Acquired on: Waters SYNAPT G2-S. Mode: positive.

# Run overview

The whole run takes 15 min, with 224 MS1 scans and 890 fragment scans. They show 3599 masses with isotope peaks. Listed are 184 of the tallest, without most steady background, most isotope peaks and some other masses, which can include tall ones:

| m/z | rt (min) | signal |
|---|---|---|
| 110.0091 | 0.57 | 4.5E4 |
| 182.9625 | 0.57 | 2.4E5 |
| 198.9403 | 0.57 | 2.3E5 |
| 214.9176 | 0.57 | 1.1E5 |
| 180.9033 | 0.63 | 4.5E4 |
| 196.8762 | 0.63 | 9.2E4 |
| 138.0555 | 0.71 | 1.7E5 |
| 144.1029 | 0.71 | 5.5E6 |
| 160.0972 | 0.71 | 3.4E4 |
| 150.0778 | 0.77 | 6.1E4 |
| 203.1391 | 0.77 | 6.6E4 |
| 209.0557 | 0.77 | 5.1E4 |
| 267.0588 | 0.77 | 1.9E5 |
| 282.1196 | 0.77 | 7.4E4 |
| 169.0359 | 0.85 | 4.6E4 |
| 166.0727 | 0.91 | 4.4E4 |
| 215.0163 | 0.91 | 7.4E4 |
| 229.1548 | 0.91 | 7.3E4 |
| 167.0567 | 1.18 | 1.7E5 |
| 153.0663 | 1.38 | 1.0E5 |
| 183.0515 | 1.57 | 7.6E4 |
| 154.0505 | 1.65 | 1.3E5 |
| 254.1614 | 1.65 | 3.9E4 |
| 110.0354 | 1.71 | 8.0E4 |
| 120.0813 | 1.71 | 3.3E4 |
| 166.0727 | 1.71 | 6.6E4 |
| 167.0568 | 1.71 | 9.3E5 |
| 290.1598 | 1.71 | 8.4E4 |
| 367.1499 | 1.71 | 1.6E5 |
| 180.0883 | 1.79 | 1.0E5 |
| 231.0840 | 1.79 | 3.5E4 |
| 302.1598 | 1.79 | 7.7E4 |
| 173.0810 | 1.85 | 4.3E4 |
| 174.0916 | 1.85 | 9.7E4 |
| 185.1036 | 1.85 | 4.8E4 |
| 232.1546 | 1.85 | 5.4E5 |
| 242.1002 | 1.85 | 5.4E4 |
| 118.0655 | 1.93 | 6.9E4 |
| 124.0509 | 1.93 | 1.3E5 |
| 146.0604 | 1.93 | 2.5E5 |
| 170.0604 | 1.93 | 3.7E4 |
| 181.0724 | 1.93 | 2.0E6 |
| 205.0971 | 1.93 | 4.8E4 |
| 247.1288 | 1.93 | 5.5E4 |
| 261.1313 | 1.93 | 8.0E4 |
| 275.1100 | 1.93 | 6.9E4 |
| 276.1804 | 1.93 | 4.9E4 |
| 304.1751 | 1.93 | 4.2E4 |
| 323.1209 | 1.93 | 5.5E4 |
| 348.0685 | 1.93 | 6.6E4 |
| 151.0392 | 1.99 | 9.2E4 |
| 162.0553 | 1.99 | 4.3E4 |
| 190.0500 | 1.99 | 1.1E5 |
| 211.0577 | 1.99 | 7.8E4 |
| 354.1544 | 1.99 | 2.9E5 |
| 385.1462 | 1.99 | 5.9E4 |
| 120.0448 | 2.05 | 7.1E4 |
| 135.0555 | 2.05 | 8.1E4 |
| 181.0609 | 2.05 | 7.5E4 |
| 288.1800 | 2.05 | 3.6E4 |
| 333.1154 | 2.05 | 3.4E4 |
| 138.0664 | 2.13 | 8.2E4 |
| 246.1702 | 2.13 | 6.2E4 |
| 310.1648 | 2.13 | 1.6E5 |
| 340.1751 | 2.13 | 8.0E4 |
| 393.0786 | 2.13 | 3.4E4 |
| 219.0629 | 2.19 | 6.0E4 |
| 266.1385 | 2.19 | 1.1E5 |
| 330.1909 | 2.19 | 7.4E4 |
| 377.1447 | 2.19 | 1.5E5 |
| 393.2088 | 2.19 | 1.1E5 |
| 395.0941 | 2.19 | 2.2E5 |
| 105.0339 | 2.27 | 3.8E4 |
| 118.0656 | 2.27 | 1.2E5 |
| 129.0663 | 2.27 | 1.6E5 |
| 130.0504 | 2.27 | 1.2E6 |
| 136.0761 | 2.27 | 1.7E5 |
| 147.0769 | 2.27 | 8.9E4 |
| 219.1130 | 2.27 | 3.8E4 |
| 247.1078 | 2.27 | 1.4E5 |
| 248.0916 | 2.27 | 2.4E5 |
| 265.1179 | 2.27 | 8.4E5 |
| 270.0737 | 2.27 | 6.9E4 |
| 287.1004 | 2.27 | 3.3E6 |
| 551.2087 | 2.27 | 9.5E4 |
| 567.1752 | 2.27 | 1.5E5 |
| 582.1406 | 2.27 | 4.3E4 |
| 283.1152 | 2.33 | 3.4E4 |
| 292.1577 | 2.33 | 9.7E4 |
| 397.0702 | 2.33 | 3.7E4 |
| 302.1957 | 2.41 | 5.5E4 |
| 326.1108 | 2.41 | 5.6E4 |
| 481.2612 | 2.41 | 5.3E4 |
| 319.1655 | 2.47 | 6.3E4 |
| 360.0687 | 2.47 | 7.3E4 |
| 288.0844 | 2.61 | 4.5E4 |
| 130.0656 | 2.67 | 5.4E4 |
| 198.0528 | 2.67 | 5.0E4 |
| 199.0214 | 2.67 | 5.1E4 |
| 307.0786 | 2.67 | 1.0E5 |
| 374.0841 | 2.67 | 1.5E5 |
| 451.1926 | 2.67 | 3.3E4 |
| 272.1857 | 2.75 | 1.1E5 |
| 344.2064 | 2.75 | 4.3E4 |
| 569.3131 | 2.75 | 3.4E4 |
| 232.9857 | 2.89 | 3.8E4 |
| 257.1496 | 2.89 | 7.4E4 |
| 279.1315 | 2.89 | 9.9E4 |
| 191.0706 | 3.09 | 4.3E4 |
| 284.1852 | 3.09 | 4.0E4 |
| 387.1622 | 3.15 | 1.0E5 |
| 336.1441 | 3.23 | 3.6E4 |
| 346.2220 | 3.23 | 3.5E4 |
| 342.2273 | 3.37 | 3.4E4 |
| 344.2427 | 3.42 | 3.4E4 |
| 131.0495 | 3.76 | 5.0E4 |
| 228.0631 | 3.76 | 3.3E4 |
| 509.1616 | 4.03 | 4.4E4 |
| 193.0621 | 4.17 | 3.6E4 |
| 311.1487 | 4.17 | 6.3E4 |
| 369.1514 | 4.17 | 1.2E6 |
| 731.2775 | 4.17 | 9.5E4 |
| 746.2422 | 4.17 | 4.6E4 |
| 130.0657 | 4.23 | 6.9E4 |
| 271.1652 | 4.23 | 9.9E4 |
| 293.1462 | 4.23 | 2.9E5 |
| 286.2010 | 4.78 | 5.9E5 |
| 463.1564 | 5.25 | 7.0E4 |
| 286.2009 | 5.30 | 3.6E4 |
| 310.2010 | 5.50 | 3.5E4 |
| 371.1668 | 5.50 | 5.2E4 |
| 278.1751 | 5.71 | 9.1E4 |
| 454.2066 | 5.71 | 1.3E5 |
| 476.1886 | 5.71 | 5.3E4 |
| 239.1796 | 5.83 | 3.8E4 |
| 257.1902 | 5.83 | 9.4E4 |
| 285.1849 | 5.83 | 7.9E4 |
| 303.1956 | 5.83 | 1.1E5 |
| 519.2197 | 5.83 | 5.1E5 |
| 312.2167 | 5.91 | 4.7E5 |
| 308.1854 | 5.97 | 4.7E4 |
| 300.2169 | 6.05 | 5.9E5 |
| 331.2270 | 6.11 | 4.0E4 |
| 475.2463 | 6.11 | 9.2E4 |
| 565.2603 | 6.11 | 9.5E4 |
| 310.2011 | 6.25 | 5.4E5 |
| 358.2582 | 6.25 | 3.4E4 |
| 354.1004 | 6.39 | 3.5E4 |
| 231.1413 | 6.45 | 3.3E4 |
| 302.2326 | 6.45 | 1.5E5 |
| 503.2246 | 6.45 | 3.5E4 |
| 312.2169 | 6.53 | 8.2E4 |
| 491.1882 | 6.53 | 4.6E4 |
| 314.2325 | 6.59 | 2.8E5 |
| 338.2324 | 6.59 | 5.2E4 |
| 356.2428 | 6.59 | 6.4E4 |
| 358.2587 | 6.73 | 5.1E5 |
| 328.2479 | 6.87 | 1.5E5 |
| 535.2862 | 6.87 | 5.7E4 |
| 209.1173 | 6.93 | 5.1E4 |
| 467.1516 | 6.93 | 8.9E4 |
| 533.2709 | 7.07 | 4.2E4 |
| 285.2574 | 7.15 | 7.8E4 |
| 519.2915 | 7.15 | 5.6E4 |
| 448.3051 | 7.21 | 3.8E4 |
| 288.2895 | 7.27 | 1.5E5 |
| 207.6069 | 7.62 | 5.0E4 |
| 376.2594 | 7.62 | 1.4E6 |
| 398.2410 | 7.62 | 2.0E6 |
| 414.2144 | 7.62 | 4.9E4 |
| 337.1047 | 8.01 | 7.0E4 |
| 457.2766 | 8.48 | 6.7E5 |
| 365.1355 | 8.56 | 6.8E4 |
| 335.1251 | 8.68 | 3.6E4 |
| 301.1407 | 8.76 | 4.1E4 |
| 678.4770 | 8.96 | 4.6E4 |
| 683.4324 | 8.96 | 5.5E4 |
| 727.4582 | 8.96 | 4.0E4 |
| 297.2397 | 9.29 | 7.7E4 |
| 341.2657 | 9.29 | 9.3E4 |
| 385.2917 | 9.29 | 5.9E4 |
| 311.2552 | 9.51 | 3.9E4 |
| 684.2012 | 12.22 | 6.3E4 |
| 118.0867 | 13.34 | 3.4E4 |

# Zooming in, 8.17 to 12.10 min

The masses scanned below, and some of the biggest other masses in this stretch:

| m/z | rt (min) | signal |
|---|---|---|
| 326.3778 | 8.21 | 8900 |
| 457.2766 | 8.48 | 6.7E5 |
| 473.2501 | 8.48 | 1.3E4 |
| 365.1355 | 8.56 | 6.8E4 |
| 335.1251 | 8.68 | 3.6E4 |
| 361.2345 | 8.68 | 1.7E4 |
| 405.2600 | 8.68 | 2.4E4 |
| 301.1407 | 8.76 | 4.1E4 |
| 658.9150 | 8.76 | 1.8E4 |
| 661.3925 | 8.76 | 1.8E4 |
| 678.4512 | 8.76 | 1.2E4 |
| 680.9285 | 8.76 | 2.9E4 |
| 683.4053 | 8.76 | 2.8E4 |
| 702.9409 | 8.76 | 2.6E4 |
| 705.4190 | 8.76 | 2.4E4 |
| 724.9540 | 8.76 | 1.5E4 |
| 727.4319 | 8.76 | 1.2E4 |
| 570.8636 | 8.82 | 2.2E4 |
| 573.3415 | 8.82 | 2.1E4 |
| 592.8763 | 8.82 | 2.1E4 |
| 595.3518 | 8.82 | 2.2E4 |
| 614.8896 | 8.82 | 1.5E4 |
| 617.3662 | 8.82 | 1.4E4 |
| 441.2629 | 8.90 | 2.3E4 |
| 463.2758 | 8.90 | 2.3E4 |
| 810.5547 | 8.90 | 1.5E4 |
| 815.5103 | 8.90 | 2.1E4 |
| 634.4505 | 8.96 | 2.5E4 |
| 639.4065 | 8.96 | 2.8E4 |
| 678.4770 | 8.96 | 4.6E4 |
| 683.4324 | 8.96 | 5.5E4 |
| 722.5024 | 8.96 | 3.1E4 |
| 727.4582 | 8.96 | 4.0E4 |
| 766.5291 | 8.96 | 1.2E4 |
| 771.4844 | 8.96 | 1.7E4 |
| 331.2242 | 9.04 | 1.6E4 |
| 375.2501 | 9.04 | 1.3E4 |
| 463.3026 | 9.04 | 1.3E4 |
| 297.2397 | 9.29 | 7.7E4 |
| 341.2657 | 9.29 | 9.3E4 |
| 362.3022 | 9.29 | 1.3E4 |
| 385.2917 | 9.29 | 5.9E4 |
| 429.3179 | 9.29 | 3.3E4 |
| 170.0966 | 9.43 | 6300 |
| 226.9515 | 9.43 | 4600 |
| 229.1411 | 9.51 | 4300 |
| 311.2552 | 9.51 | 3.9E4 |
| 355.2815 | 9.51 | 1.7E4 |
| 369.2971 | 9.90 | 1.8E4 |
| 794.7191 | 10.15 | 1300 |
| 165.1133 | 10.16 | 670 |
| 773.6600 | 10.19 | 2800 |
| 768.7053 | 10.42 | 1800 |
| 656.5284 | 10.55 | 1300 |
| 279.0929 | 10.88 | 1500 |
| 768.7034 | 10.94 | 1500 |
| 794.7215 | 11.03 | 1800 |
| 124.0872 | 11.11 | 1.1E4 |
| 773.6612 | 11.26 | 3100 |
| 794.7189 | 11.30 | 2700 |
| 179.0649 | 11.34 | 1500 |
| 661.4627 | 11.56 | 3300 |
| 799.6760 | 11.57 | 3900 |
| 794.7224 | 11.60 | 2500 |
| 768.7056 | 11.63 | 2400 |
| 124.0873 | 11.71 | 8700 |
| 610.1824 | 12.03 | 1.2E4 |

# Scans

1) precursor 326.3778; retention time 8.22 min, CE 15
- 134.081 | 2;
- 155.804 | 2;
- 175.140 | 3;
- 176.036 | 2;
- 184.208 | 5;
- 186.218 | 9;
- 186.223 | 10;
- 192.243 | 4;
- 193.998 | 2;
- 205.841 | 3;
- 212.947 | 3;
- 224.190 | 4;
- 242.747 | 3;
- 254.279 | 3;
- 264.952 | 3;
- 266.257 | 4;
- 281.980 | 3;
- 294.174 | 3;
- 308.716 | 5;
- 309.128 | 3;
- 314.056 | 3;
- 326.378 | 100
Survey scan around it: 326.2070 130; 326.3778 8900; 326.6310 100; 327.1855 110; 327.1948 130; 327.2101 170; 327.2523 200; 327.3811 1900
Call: Ion formula probably C22H48N+.

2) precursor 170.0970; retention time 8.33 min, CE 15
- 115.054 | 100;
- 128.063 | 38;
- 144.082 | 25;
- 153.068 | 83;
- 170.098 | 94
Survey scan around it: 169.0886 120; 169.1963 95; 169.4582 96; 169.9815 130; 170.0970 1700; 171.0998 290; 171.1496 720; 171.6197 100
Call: Composition C12H12N+; not identified further.
Peak formulas, by exact mass:
- 115.054 C9H7+ (C3H5N lost)
- 144.082 C10H10N+ (C2H2 lost)
- 170.098 C12H12N+ precursor

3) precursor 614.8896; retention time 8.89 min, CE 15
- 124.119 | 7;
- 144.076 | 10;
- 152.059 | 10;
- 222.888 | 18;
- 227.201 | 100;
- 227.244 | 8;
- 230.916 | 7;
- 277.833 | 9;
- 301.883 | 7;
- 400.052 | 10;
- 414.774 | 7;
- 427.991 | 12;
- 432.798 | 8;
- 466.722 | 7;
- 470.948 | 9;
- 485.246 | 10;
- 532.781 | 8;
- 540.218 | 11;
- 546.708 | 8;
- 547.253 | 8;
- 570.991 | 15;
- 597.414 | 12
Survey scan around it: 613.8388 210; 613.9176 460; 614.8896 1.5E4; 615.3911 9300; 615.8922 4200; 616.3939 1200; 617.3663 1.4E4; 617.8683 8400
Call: Fragments with one fitting formula: 144.076 C5H10N3O2+.

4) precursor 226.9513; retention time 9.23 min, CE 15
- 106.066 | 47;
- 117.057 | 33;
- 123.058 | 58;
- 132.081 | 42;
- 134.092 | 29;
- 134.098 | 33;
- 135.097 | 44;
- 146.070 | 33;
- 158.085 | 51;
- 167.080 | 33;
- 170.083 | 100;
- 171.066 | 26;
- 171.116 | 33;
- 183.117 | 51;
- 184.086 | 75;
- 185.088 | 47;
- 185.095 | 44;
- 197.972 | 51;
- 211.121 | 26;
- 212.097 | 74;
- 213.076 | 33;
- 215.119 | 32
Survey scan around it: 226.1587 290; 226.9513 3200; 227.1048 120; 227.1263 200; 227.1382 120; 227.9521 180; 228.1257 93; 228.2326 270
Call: Unassigned.

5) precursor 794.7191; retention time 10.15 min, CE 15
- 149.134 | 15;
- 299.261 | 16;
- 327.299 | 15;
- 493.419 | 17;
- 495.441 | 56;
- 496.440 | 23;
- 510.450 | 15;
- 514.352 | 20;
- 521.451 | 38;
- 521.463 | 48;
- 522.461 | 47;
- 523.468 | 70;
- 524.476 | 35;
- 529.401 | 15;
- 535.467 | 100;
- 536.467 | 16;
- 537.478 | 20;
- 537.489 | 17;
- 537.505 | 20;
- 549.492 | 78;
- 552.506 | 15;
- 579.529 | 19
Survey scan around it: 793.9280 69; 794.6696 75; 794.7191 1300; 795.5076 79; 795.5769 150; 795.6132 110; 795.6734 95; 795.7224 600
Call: Ion formula probably C49H96NO6+.

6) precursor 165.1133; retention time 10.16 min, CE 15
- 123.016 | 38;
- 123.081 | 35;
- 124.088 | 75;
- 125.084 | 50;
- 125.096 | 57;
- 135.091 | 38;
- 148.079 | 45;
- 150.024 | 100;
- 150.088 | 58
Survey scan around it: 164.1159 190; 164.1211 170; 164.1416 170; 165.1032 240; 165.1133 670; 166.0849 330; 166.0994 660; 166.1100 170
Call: Ion formula probably C8H13N4+. This ion alone may not settle the call. Some main peaks are unassigned, so the spectrum may be mixed. The spectrum may be mixed.

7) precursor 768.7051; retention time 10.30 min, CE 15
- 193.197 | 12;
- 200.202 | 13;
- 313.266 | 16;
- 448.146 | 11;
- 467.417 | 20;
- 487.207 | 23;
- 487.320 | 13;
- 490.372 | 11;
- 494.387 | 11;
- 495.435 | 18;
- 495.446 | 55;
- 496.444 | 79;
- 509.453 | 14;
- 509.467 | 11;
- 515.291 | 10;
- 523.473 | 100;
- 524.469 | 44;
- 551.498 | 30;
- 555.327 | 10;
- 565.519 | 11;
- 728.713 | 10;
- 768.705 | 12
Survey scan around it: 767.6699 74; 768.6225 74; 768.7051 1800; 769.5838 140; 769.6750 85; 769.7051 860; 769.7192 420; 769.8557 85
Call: Composition C47H94NO6+; not identified further.

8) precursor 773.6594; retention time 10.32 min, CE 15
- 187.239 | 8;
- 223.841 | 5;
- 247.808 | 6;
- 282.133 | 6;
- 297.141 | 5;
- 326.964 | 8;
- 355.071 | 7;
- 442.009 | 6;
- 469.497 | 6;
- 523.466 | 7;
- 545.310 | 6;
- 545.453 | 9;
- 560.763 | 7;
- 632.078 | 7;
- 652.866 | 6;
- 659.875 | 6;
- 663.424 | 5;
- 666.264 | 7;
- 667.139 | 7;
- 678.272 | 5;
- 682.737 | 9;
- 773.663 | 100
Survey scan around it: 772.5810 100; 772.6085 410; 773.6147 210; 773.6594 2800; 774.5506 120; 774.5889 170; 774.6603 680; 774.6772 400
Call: Composition C47H90NaO6+; not identified further. This ion alone may not settle the call.

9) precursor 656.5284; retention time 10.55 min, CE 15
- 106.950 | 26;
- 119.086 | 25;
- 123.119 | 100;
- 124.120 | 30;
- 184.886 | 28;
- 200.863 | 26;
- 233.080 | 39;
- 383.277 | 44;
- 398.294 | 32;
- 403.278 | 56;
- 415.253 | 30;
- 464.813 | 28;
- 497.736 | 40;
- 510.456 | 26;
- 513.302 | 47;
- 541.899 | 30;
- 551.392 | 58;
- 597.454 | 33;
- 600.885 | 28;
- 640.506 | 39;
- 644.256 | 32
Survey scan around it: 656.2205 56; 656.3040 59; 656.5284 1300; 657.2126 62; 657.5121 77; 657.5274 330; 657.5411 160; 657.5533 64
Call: Mass differences fit C3H9N to 597.454. Fragments with one fitting formula: 119.086 C9H11+.

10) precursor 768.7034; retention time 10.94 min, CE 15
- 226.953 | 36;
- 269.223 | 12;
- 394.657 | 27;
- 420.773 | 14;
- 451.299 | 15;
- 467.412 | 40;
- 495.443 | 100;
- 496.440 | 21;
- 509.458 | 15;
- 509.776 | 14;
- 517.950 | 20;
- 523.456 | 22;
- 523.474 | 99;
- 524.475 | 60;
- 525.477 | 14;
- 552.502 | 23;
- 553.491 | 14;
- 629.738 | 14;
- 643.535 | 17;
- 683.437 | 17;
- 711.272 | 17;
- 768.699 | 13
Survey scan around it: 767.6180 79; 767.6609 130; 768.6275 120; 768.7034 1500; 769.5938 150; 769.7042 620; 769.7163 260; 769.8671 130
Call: Ion formula probably C47H94NO6+.

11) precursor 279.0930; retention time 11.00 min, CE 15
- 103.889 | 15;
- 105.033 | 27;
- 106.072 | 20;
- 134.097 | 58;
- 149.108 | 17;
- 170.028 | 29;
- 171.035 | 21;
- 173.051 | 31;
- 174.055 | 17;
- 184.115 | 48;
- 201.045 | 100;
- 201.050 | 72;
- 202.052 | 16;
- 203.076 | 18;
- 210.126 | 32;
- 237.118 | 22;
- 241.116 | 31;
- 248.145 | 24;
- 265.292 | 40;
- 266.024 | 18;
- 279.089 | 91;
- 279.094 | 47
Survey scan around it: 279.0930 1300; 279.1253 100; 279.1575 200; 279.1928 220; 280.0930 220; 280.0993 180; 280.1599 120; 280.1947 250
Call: Mass differences fit C6H6 to 201.045. Fragments with one fitting formula: 134.097 C9H12N+. Formula candidates: C10H20N2O3PS+, score 0.13.

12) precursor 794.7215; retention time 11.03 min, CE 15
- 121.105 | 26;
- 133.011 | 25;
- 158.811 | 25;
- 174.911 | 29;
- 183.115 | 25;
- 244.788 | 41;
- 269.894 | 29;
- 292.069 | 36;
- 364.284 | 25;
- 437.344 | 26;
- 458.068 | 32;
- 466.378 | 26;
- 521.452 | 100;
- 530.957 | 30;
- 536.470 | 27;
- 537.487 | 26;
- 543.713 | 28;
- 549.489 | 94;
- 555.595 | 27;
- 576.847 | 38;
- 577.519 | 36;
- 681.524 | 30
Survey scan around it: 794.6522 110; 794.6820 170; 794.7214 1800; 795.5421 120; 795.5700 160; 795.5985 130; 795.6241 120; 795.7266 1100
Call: Ion formula probably C49H96NO6+. Some main peaks are unassigned, so the spectrum may be mixed.

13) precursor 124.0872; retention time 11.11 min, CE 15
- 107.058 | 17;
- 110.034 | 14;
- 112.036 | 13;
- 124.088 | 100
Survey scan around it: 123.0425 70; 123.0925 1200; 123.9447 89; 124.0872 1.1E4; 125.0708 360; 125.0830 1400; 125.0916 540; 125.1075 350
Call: Ion formula probably C6H10N3+.

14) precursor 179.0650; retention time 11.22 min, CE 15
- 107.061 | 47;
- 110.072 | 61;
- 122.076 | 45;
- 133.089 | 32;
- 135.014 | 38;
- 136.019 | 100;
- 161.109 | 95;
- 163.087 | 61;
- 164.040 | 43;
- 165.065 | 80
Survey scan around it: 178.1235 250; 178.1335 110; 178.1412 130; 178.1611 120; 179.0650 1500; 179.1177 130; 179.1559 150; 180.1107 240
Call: Ion formula probably C9H11N2S+. The call may need more than this one scan. Some main peaks are unassigned, so the spectrum may be mixed.

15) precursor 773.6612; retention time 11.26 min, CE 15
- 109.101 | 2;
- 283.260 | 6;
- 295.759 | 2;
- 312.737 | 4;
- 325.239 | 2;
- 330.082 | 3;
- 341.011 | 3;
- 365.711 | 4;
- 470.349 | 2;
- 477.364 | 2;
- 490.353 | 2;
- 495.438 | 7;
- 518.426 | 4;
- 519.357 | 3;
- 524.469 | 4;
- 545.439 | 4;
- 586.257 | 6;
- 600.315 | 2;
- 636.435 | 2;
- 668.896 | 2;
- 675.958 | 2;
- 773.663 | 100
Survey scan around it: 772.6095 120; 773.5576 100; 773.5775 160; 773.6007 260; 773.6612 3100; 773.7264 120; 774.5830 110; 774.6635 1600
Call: Ion formula probably C47H90NaO6+. This ion alone may not settle the call.

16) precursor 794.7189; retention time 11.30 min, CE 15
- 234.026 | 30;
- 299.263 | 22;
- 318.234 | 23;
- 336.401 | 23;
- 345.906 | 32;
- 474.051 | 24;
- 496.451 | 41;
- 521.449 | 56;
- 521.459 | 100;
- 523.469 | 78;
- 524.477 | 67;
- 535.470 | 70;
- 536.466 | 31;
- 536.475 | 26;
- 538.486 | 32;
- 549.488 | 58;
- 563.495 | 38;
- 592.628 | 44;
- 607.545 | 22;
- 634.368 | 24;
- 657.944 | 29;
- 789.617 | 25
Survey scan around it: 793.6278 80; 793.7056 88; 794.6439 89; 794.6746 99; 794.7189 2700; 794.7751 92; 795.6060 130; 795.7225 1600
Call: Formula only (level 4): ion C49H96NO6+; adduct uncertain.
Peak formulas, by exact mass:
- 521.459 C33H61O4+
- 523.469 C33H63O4+
- 535.470 C34H63O4+
- 536.466 C33H62NO4+
- 538.486 C33H64NO4+
- 549.488 C35H65O4+

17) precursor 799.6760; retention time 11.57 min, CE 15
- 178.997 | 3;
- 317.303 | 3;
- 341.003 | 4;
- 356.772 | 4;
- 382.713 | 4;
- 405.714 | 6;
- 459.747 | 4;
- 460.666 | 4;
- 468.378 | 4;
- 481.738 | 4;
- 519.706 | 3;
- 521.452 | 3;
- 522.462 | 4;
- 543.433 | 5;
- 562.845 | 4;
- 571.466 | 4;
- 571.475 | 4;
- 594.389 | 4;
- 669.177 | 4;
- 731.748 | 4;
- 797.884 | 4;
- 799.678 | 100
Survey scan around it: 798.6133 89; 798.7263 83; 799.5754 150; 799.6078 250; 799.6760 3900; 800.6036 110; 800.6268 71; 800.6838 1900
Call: Ion formula probably C49H92NaO6+. This ion alone may not settle the call.

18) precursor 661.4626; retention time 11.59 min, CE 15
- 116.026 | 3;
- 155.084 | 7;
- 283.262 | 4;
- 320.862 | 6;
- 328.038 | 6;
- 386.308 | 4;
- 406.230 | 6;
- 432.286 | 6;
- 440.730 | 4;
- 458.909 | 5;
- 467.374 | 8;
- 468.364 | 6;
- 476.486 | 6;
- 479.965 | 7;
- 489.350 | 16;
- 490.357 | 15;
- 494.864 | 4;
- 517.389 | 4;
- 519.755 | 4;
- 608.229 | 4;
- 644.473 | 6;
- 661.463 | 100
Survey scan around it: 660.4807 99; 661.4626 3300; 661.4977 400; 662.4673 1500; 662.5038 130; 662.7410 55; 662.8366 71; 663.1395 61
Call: Ion formula probably C37H66NaO8+. The call may need more than this one scan.

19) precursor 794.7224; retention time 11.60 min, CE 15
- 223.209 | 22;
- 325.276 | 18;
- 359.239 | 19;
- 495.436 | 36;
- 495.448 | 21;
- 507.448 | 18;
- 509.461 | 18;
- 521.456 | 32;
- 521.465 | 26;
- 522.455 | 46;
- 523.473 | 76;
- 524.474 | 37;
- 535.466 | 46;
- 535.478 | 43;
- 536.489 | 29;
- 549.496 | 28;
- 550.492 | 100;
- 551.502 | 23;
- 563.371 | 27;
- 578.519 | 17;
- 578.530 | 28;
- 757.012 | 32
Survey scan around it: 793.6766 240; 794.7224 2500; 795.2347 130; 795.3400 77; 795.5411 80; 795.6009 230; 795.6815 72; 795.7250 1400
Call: Ion formula probably C49H96NO6+.

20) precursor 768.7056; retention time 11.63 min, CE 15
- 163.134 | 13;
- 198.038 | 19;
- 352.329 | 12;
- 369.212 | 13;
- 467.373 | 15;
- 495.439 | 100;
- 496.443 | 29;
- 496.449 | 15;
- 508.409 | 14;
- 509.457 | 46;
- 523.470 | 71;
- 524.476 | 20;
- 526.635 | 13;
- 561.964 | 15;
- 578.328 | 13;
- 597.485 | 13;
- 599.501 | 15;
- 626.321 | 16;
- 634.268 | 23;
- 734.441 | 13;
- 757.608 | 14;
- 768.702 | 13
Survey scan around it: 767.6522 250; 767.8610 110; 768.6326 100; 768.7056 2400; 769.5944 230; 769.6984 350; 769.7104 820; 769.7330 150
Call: Lipid: TG 44:0 (C47H90O6, [M+NH4]+). Only the total of carbons and double bonds is known.
Peak formulas, by exact mass:
- 163.134 C8H19O3+
- 495.439 C31H59O4+
- 509.457 C32H61O4+
- 523.470 C33H63O4+
- 768.702 C47H94NO6+ precursor

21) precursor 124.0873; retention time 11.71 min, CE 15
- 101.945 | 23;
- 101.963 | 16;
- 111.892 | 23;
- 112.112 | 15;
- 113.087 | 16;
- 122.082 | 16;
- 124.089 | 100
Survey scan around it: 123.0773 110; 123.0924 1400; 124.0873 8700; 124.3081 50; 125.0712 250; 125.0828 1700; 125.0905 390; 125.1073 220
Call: Composition C6H10N3+; not identified further. A better scan would help confirm this.

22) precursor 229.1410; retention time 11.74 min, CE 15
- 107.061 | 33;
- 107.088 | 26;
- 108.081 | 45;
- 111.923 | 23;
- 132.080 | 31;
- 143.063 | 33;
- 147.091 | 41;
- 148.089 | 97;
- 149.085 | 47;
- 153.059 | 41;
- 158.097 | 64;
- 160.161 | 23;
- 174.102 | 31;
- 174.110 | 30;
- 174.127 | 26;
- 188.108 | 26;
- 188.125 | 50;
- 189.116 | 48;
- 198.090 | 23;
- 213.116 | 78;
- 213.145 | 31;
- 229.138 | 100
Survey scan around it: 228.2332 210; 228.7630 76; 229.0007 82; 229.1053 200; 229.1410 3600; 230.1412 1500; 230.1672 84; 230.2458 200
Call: Fragments with one fitting formula: 108.081 C7H10N+.

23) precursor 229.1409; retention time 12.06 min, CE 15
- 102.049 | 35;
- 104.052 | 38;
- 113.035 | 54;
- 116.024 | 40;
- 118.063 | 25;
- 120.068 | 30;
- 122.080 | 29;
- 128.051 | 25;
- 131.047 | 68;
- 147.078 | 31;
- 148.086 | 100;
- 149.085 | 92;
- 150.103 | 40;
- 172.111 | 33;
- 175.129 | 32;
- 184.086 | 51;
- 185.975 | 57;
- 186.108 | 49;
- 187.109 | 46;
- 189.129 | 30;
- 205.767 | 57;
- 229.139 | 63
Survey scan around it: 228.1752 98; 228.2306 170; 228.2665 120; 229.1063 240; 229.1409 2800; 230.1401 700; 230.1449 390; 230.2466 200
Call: Unknown.

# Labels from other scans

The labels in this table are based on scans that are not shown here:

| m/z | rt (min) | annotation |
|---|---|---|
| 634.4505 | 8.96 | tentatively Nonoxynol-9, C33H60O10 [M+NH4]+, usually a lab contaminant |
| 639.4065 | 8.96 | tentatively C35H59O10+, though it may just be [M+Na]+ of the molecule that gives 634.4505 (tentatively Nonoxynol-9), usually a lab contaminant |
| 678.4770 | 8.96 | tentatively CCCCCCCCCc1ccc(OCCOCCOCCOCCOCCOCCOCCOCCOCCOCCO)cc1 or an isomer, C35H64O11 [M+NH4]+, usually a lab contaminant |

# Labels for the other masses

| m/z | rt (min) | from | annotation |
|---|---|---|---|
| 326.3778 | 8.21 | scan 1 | tentatively C22H48N+ |
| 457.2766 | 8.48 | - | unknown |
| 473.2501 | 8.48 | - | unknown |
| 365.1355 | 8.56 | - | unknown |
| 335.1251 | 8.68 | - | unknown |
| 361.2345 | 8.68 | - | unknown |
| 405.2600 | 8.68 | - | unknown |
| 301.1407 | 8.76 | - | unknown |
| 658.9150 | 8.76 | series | probably an ethoxylated polymer, one of a series 44.026 Da apart in neutral mass |
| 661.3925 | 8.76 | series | probably an ethoxylated polymer, one of a series 44.026 Da apart in neutral mass |
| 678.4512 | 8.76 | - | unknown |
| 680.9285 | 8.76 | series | probably an ethoxylated polymer, one of a series 44.026 Da apart in neutral mass |
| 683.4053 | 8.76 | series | probably an ethoxylated polymer, one of a series 44.026 Da apart in neutral mass |
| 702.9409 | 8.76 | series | probably an ethoxylated polymer, one of a series 44.026 Da apart in neutral mass |
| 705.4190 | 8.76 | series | probably an ethoxylated polymer, one of a series 44.026 Da apart in neutral mass |
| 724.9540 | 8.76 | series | probably an ethoxylated polymer, one of a series 44.026 Da apart in neutral mass |
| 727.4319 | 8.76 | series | probably an ethoxylated polymer, one of a series 44.026 Da apart in neutral mass |
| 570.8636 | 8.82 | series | probably an ethoxylated polymer, one of a series 44.026 Da apart in neutral mass |
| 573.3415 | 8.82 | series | probably an ethoxylated polymer, one of a series 44.026 Da apart in neutral mass |
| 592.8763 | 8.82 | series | probably an ethoxylated polymer, one of a series 44.026 Da apart in neutral mass |
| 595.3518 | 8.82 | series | probably an ethoxylated polymer, one of a series 44.026 Da apart in neutral mass |
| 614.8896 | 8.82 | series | probably an ethoxylated polymer, one of a series 44.026 Da apart in neutral mass |
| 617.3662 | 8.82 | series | probably an ethoxylated polymer, one of a series 44.026 Da apart in neutral mass |
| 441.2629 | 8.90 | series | probably an ethoxylated polymer, one of a series 44.026 Da apart in neutral mass |
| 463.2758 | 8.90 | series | probably an ethoxylated polymer, one of a series 44.026 Da apart in neutral mass |
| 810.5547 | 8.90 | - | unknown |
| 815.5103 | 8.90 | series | probably an ethoxylated polymer, one of a series 44.026 Da apart in neutral mass |
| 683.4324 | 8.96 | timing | probably [M+Na]+ of the molecule that gives 678.4770 (C35H64O11), usually a lab contaminant |
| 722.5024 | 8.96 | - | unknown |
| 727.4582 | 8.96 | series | probably an ethoxylated polymer, one of a series 44.026 Da apart in neutral mass |
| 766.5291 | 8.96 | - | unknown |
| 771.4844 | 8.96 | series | probably an ethoxylated polymer, one of a series 44.026 Da apart in neutral mass |
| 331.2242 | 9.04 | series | probably an ethoxylated polymer, one of a series 44.026 Da apart in neutral mass |
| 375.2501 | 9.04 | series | probably an ethoxylated polymer, one of a series 44.026 Da apart in neutral mass |
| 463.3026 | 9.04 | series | probably an ethoxylated polymer, one of a series 44.026 Da apart in neutral mass |
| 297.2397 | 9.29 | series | probably an ethoxylated polymer, one of a series 44.026 Da apart in neutral mass |
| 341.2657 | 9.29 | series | probably an ethoxylated polymer, one of a series 44.026 Da apart in neutral mass |
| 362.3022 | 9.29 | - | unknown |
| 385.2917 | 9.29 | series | probably an ethoxylated polymer, one of a series 44.026 Da apart in neutral mass |
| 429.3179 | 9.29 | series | probably an ethoxylated polymer, one of a series 44.026 Da apart in neutral mass |
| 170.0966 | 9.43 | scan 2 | C12H12N+ |
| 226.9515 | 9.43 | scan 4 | unknown |
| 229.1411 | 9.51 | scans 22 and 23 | unknown |
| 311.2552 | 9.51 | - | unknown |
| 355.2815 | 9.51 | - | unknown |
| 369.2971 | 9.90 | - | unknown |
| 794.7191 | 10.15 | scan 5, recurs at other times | tentatively C49H96NO6+ (perhaps background, or a peak's tail) |
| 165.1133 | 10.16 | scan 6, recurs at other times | tentatively C8H13N4+ (the spectrum may be mixed) (perhaps background, or a peak's tail) |
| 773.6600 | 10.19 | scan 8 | probably C47H90NaO6+ |
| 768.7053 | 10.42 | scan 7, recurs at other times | probably C47H94NO6+ (perhaps background, or a peak's tail) |
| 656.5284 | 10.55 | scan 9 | unknown |
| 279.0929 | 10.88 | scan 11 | unknown |
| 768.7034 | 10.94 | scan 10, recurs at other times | tentatively C47H94NO6+ (perhaps background, or a peak's tail) |
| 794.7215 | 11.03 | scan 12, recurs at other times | tentatively C49H96NO6+ (the spectrum may be mixed) (perhaps background, or a peak's tail) |
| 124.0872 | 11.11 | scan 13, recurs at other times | tentatively C6H10N3+ (perhaps background, or a peak's tail) |
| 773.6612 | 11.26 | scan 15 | tentatively C47H90NaO6+ |
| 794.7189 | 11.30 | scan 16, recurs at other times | C49H96NO6+ (perhaps background, or a peak's tail) |
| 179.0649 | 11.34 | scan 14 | tentatively C9H11N2S+ (the spectrum may be mixed) |
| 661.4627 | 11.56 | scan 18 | tentatively C37H66NaO8+ |
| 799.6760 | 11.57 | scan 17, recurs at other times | tentatively C49H92NaO6+ (perhaps background, or a peak's tail) |
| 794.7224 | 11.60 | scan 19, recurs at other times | tentatively C49H96NO6+ (perhaps background, or a peak's tail) |
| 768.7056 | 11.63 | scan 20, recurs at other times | TG 44:0, C47H90O6 [M+NH4]+ (perhaps background, or a peak's tail) |
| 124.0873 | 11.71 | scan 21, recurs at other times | probably C6H10N3+ (perhaps background, or a peak's tail) |
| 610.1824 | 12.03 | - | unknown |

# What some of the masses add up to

- At 8.96 min, 2 masses probably come from one molecule, tentatively CCCCCCCCCc1ccc(OCCOCCOCCOCCOCCOCCOCCOCCOCCOCCO)cc1 or an isomer (C35H64O11), usually a lab contaminant: 678.4770 [M+NH4]+ and 683.4324 [M+Na]+.